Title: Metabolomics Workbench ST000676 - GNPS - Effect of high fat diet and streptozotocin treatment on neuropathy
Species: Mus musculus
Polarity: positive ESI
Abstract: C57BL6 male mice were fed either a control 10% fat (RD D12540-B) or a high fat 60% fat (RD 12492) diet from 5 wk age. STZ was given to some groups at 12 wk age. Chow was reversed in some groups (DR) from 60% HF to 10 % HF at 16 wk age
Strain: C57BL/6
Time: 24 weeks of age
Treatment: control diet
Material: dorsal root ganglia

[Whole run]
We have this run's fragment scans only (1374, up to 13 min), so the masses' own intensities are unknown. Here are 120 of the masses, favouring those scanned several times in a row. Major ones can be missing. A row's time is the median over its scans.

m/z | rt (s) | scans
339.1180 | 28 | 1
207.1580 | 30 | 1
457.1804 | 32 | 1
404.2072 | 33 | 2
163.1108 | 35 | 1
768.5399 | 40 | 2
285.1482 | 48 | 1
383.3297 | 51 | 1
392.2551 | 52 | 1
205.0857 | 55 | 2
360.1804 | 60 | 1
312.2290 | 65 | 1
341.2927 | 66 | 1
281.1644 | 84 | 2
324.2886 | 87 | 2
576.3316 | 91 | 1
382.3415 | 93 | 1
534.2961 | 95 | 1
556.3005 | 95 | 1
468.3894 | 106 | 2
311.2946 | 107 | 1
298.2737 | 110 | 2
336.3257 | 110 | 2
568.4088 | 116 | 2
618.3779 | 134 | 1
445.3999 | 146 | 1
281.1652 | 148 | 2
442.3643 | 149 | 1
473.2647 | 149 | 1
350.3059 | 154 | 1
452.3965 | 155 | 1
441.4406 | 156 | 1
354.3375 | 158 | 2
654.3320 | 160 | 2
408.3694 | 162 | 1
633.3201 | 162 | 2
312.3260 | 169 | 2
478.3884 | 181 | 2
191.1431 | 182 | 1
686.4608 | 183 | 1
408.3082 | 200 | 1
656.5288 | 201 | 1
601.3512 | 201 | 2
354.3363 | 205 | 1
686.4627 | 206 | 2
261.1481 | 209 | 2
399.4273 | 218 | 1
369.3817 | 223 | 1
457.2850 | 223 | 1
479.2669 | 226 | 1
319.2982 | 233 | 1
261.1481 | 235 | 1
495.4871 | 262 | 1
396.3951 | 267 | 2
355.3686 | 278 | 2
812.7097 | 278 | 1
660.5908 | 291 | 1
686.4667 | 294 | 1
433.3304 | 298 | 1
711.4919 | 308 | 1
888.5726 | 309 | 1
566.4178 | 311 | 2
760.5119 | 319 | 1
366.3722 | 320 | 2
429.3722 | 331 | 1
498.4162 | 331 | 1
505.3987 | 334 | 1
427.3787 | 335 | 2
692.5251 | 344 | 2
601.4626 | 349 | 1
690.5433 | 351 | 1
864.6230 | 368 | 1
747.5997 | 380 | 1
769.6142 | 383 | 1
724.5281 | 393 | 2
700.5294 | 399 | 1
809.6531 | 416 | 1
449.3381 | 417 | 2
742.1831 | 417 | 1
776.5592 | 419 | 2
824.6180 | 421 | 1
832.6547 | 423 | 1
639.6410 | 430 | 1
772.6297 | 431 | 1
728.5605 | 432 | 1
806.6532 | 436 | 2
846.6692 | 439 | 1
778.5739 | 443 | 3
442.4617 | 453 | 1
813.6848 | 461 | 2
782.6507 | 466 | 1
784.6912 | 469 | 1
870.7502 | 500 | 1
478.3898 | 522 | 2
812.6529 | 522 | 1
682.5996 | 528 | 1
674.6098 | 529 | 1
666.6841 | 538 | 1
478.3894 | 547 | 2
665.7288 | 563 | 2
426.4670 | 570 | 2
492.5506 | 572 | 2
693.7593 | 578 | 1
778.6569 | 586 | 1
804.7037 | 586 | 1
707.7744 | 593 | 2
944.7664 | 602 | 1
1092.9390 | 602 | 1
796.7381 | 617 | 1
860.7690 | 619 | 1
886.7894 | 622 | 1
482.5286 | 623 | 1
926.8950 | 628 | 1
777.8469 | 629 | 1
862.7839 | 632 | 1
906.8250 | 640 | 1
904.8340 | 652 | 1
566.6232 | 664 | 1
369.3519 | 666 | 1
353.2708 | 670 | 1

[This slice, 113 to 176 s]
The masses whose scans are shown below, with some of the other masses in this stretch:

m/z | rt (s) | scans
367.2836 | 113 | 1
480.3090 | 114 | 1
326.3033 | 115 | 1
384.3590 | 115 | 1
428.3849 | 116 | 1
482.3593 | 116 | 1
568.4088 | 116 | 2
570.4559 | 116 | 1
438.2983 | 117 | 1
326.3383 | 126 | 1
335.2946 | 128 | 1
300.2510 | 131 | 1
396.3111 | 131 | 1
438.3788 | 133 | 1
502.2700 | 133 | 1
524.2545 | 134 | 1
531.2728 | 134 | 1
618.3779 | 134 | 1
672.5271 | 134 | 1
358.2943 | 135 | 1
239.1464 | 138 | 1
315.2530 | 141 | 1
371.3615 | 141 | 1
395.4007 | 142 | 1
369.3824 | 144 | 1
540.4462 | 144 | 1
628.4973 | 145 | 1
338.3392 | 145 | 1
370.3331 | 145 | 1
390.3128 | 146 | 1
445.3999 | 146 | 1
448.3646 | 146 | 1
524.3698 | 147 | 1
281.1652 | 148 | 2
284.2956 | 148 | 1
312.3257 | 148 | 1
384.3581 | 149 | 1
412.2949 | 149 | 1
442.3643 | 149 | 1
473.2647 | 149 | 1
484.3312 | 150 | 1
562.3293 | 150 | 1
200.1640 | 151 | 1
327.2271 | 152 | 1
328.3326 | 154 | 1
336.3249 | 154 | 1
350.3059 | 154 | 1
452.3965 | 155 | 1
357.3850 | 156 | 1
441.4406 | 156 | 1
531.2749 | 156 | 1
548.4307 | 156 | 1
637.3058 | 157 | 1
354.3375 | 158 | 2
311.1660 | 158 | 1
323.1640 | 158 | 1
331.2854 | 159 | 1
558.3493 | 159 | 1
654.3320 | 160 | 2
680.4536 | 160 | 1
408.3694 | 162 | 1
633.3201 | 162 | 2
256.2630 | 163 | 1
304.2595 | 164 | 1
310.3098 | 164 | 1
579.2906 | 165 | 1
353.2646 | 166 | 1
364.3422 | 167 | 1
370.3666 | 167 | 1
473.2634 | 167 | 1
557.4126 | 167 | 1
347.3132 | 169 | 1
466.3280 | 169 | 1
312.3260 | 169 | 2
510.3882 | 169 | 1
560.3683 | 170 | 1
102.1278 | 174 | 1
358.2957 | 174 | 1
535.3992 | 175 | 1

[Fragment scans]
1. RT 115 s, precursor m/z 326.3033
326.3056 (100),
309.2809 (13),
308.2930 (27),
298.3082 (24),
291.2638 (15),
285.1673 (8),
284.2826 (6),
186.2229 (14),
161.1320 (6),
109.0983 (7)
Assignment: Assigned ions: 309.2809 C20H37O2+, 308.2930 C20H38NO+, 186.2229 C12H28N+. Tentative composition C20H40NO2+.

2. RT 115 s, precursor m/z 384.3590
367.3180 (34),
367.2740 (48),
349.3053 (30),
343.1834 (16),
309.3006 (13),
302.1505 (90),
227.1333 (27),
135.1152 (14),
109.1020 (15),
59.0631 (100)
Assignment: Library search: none. Formula: undetermined. Small ions: 109.1020 C8H13+.

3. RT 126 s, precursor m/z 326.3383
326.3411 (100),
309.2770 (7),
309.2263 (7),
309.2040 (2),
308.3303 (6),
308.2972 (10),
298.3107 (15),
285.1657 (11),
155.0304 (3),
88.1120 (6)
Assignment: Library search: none. Formula: undetermined. Small ions: 88.1120 C5H14N+.

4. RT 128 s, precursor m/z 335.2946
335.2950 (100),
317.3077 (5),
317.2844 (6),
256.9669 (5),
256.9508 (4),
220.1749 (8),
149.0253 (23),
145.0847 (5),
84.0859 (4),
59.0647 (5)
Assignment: C22H39O2+; most likely C22H38O2 as [M+H]+. No structure assigned.

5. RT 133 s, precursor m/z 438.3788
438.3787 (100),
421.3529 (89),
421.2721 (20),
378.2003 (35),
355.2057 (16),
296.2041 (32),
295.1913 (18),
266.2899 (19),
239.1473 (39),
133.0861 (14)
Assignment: Fragment formulas: 421.3529 C23H49O6+, 239.1473 C10H23O6+. C23H52NO6+; most likely C23H48O6 as [M+NH4]+. No structure assigned.

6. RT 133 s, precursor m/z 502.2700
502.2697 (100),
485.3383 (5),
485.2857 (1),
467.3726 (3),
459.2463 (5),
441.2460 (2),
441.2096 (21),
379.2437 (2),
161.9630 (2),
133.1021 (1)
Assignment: Tentative composition C23H46KNO6P+. This ion alone may not settle the call.

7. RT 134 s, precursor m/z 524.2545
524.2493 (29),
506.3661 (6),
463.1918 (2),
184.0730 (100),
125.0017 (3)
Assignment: Tentative composition C23H44NO8P2+. This ion alone may not settle the call.

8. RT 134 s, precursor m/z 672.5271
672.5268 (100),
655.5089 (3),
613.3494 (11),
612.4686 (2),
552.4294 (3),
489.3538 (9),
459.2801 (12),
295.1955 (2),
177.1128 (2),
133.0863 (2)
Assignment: Tentative composition C34H74NO11+. The call may need more than this one scan.

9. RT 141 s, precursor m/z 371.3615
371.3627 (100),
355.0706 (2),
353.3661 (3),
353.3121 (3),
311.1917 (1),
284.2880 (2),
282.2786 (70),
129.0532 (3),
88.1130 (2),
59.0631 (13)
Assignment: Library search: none. Ranked ion formulas (unconfirmed): C22H47N2O2+, score 0.21.

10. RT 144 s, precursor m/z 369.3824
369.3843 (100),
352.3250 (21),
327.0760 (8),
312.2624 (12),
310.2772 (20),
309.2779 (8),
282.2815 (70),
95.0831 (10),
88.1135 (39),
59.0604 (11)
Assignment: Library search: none. Formula: undetermined. Small ions: 59.0604 C2H7N2+.

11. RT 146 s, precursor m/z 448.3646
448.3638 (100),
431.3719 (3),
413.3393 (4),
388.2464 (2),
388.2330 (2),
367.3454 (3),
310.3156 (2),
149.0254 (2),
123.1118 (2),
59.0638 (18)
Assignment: Tentative composition C24H50NO6+. This scan alone may not settle the call.

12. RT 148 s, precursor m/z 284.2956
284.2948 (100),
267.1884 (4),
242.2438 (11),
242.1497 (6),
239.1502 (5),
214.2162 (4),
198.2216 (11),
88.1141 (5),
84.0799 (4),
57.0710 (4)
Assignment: Fragments: 214.2162 C13H28NO+, 198.2216 C13H28N+, 84.0799 C5H10N+, 57.0710 C4H9+. C18H38NO+; most likely C18H37NO as [M+H]+. No structure assigned.

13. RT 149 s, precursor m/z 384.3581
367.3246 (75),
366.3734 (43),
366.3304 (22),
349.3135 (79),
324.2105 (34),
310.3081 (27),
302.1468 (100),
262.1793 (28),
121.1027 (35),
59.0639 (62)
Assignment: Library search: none. Formula: undetermined.

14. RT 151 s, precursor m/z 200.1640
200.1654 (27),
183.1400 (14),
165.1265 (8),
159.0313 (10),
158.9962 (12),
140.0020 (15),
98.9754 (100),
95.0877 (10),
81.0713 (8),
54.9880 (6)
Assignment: Tentative composition C11H22NO2+. The call may need more than this one scan. Much of the strong signal is not assigned to this ion.

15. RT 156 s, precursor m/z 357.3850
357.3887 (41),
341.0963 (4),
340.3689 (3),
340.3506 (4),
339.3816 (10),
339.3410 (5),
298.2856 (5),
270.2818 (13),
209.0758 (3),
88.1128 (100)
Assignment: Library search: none. Ranked ion formulas (unconfirmed): C22H49N2O+, score 0.09. Small ions: 88.1128 C5H14N+.

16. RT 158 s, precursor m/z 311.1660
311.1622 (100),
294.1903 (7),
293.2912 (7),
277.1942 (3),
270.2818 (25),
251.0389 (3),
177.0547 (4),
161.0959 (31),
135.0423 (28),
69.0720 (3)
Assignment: Fragments: 177.0547 C10H9O3+, 161.0959 C11H13O+. Tentatively Avobenzone, COc1ccc(C(=O)CC(=O)c2ccc(C(C)(C)C)cc2)cc1 (C20H22O3, [M+H]+).

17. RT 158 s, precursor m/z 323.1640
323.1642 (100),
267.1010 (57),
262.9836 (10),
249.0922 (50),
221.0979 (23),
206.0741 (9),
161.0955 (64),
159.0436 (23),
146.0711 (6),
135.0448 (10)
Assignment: Assigned ions: 267.1010 C17H15O3+, 249.0922 C17H13O2+, 161.0955 C11H13O+, 159.0436 C10H7O2+, 135.0448 C8H7O2+. Tentative composition C21H23O3+.

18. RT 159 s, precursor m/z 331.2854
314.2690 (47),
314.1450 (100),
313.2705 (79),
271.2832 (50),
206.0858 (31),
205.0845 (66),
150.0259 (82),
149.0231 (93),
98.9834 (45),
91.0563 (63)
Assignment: Composition C19H39O4+; not identified further.

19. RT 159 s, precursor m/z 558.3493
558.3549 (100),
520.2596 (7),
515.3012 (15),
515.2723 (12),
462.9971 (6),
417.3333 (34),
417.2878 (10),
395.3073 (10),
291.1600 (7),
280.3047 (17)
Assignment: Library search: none. Formula: undetermined. Mass differences fit C2H8NO4P to 417.3333.

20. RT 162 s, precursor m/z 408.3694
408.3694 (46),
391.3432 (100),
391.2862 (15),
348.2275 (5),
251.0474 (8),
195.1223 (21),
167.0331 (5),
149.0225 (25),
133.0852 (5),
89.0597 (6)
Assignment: Peaks explained: 391.3432 C22H47O5+, 195.1223 C8H19O5+. Tentatively 2-[2-[2-(2-tetradecoxyethoxy)ethoxy]ethoxy]ethanol, CCCCCCCCCCCCCCOCCOCCOCCOCCO or a related isomer (C22H46O5, [M+NH4]+). Likely class: Organooxygen compounds.

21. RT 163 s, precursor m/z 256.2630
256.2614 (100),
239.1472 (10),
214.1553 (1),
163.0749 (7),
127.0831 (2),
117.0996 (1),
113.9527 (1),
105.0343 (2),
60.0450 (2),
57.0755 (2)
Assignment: Tentative composition C16H34NO+.

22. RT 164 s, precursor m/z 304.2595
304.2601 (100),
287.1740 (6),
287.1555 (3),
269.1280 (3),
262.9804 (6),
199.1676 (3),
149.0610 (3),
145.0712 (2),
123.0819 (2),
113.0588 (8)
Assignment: Tentative composition C18H35NNaO+. This ion alone may not settle the call.

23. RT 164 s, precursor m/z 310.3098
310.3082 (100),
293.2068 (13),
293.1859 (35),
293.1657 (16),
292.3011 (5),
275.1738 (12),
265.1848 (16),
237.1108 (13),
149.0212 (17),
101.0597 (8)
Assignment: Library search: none. Formula: undetermined.

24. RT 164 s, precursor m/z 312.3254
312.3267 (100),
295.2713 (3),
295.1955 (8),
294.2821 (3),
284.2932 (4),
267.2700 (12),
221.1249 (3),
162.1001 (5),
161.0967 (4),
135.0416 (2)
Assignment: Assigned ions: 284.2932 C18H38NO+, 267.2700 C18H35O+. Tentative composition C20H42NO+.

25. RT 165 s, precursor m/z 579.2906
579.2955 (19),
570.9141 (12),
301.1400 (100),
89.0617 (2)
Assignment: Tentative composition C32H44NaO8+.

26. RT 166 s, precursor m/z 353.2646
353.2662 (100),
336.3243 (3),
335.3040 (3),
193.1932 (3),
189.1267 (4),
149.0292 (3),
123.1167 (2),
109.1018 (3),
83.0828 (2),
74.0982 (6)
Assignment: Tentative composition C19H38NaO4+. This ion alone may not settle the call.

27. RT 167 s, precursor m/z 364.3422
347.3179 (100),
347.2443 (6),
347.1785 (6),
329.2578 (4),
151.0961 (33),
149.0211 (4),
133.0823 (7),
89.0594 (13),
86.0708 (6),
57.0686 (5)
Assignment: Tentative composition C20H46NO4+. This ion alone may not settle the call.

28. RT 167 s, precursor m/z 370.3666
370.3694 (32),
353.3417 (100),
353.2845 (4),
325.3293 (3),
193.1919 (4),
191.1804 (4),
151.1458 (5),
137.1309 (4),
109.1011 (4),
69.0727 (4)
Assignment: Fragment formulas: 353.3417 C23H45O2+, 191.1804 C14H23+. C23H48NO2+; most likely C23H44O2 as [M+NH4]+. No structure assigned.

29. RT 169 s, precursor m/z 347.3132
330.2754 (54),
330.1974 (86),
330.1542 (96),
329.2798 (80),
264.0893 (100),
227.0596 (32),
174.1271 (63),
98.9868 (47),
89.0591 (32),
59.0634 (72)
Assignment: Tentative composition C20H43O4+. This scan alone may not settle the call.

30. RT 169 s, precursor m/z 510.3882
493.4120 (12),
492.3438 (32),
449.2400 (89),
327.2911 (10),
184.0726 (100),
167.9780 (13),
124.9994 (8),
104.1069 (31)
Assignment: Assigned product ions: 327.2911 C20H39O3+, 184.0726 C5H15NO4P+, 124.9994 C2H6O4P+, 104.1069 C5H14NO+. Tentatively the lipid LPC O-18:0 (C26H56NO6P, [M+H]+).

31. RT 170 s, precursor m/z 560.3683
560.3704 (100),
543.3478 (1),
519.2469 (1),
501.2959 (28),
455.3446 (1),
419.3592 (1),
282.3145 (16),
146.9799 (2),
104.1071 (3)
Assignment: Assigned ions: 501.2959 C24H47NaO7P+, 282.3145 C19H40N+, 104.1071 C5H14NO+. C27H56NNaO7P+; most likely C27H56NO7P as [M+Na]+. No structure assigned. Likely class: Glycerophospholipids.

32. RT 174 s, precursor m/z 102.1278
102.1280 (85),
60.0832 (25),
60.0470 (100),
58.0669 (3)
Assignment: Tentative composition C6H16N+.

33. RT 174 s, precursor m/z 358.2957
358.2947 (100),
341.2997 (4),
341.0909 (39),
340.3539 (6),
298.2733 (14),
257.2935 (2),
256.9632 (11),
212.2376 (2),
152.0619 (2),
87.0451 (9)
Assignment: Peaks explained: 298.2733 C18H36NO2+, 87.0451 C4H7O2+. Tentative composition C20H40NO4+.

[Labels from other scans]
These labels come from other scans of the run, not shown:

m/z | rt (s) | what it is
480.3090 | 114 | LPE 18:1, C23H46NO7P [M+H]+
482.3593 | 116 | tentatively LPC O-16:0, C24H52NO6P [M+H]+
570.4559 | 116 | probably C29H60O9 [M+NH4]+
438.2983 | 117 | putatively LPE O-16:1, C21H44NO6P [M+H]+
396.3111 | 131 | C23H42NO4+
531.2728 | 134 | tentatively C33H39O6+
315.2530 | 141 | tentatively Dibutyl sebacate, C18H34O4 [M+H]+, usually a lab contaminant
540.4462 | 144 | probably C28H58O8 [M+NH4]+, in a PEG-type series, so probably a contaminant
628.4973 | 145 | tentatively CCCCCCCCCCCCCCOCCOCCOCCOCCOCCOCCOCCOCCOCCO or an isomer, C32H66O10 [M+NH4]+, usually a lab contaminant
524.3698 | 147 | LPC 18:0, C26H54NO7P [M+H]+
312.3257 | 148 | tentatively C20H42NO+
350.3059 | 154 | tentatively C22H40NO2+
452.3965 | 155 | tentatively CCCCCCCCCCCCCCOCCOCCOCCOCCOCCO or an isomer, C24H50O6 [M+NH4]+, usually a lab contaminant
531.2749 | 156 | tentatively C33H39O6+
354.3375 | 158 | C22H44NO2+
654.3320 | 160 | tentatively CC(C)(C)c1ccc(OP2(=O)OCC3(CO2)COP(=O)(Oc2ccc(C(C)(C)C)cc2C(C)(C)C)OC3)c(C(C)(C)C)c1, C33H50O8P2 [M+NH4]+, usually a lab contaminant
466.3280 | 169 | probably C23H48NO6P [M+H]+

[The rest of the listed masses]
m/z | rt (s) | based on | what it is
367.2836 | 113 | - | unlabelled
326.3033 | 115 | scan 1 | tentatively C20H40NO2+
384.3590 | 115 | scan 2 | unlabelled
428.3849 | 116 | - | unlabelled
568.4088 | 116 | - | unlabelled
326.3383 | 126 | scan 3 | unlabelled
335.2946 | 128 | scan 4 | probably C22H38O2 [M+H]+
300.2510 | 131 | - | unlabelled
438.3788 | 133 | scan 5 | probably C23H48O6 [M+NH4]+
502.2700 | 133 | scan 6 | tentatively C23H46KNO6P+
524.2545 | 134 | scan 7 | tentatively C23H44NO8P2+
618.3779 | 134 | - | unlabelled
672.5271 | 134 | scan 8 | tentatively C34H74NO11+
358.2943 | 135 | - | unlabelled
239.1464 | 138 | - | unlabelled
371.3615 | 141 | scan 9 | unlabelled
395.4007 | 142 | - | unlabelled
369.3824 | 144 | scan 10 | unlabelled
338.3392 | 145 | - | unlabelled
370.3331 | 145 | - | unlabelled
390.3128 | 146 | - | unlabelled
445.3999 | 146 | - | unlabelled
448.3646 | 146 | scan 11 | tentatively C24H50NO6+
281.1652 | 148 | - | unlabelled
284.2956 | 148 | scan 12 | probably C18H37NO [M+H]+
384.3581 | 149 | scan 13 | unlabelled
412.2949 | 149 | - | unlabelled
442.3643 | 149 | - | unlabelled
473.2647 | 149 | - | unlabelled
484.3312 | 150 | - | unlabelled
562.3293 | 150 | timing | probably [M+K]+ of the molecule that gives 524.3698 (LPC 18:0)
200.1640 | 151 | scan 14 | tentatively C11H22NO2+ (the spectrum may be mixed)
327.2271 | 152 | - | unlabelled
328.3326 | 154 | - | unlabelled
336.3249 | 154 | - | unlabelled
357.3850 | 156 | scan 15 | unlabelled
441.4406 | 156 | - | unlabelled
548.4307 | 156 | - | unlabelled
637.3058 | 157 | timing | probably [M+H]+ of the molecule that gives 654.3320 (C33H50O8P2), usually a lab contaminant
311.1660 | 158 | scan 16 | tentatively Avobenzone, C20H22O3 [M+H]+
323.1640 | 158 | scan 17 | tentatively C21H23O3+
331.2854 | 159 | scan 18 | probably C19H39O4+
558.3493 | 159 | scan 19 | unlabelled
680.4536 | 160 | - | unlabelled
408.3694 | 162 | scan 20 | tentatively 2-[2-[2-(2-tetradecoxyethoxy)ethoxy]ethoxy]ethanol or an isomer, C22H46O5 [M+NH4]+, usually a lab contaminant
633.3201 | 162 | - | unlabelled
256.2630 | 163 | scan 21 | tentatively C16H34NO+
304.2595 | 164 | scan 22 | tentatively C18H35NNaO+
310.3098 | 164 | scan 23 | unlabelled
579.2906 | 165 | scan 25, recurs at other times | tentatively C32H44NaO8+ (perhaps background, or a peak's tail)
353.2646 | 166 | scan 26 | tentatively C19H38NaO4+
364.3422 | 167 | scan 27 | tentatively C20H46NO4+, in a PEG-type series, so probably a contaminant
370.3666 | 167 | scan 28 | probably C23H44O2 [M+NH4]+
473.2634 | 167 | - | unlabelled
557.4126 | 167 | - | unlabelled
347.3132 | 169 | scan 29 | tentatively C20H43O4+
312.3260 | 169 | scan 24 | tentatively C20H42NO+
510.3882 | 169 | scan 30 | tentatively LPC O-18:0, C26H56NO6P [M+H]+
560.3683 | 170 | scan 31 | probably C27H56NO7P [M+Na]+
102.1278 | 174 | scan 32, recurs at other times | tentatively C6H16N+ (perhaps background, or a peak's tail)
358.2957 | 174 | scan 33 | tentatively C20H40NO4+
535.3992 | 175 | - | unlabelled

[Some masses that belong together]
- At 147 s, 2 masses probably come from one molecule, LPC 18:0 (C26H54NO7P): 524.3698 [M+H]+ and 562.3293 [M+K]+.
- At 160 s, 2 masses probably come from one molecule, tentatively CC(C)(C)c1ccc(OP2(=O)OCC3(CO2)COP(=O)(Oc2ccc(C(C)(C)C)cc2C(C)(C)C)OC3)c(C(C)(C)C)c1 (C33H50O8P2), usually a lab contaminant: 654.3320 [M+NH4]+ and 637.3058 [M+H]+.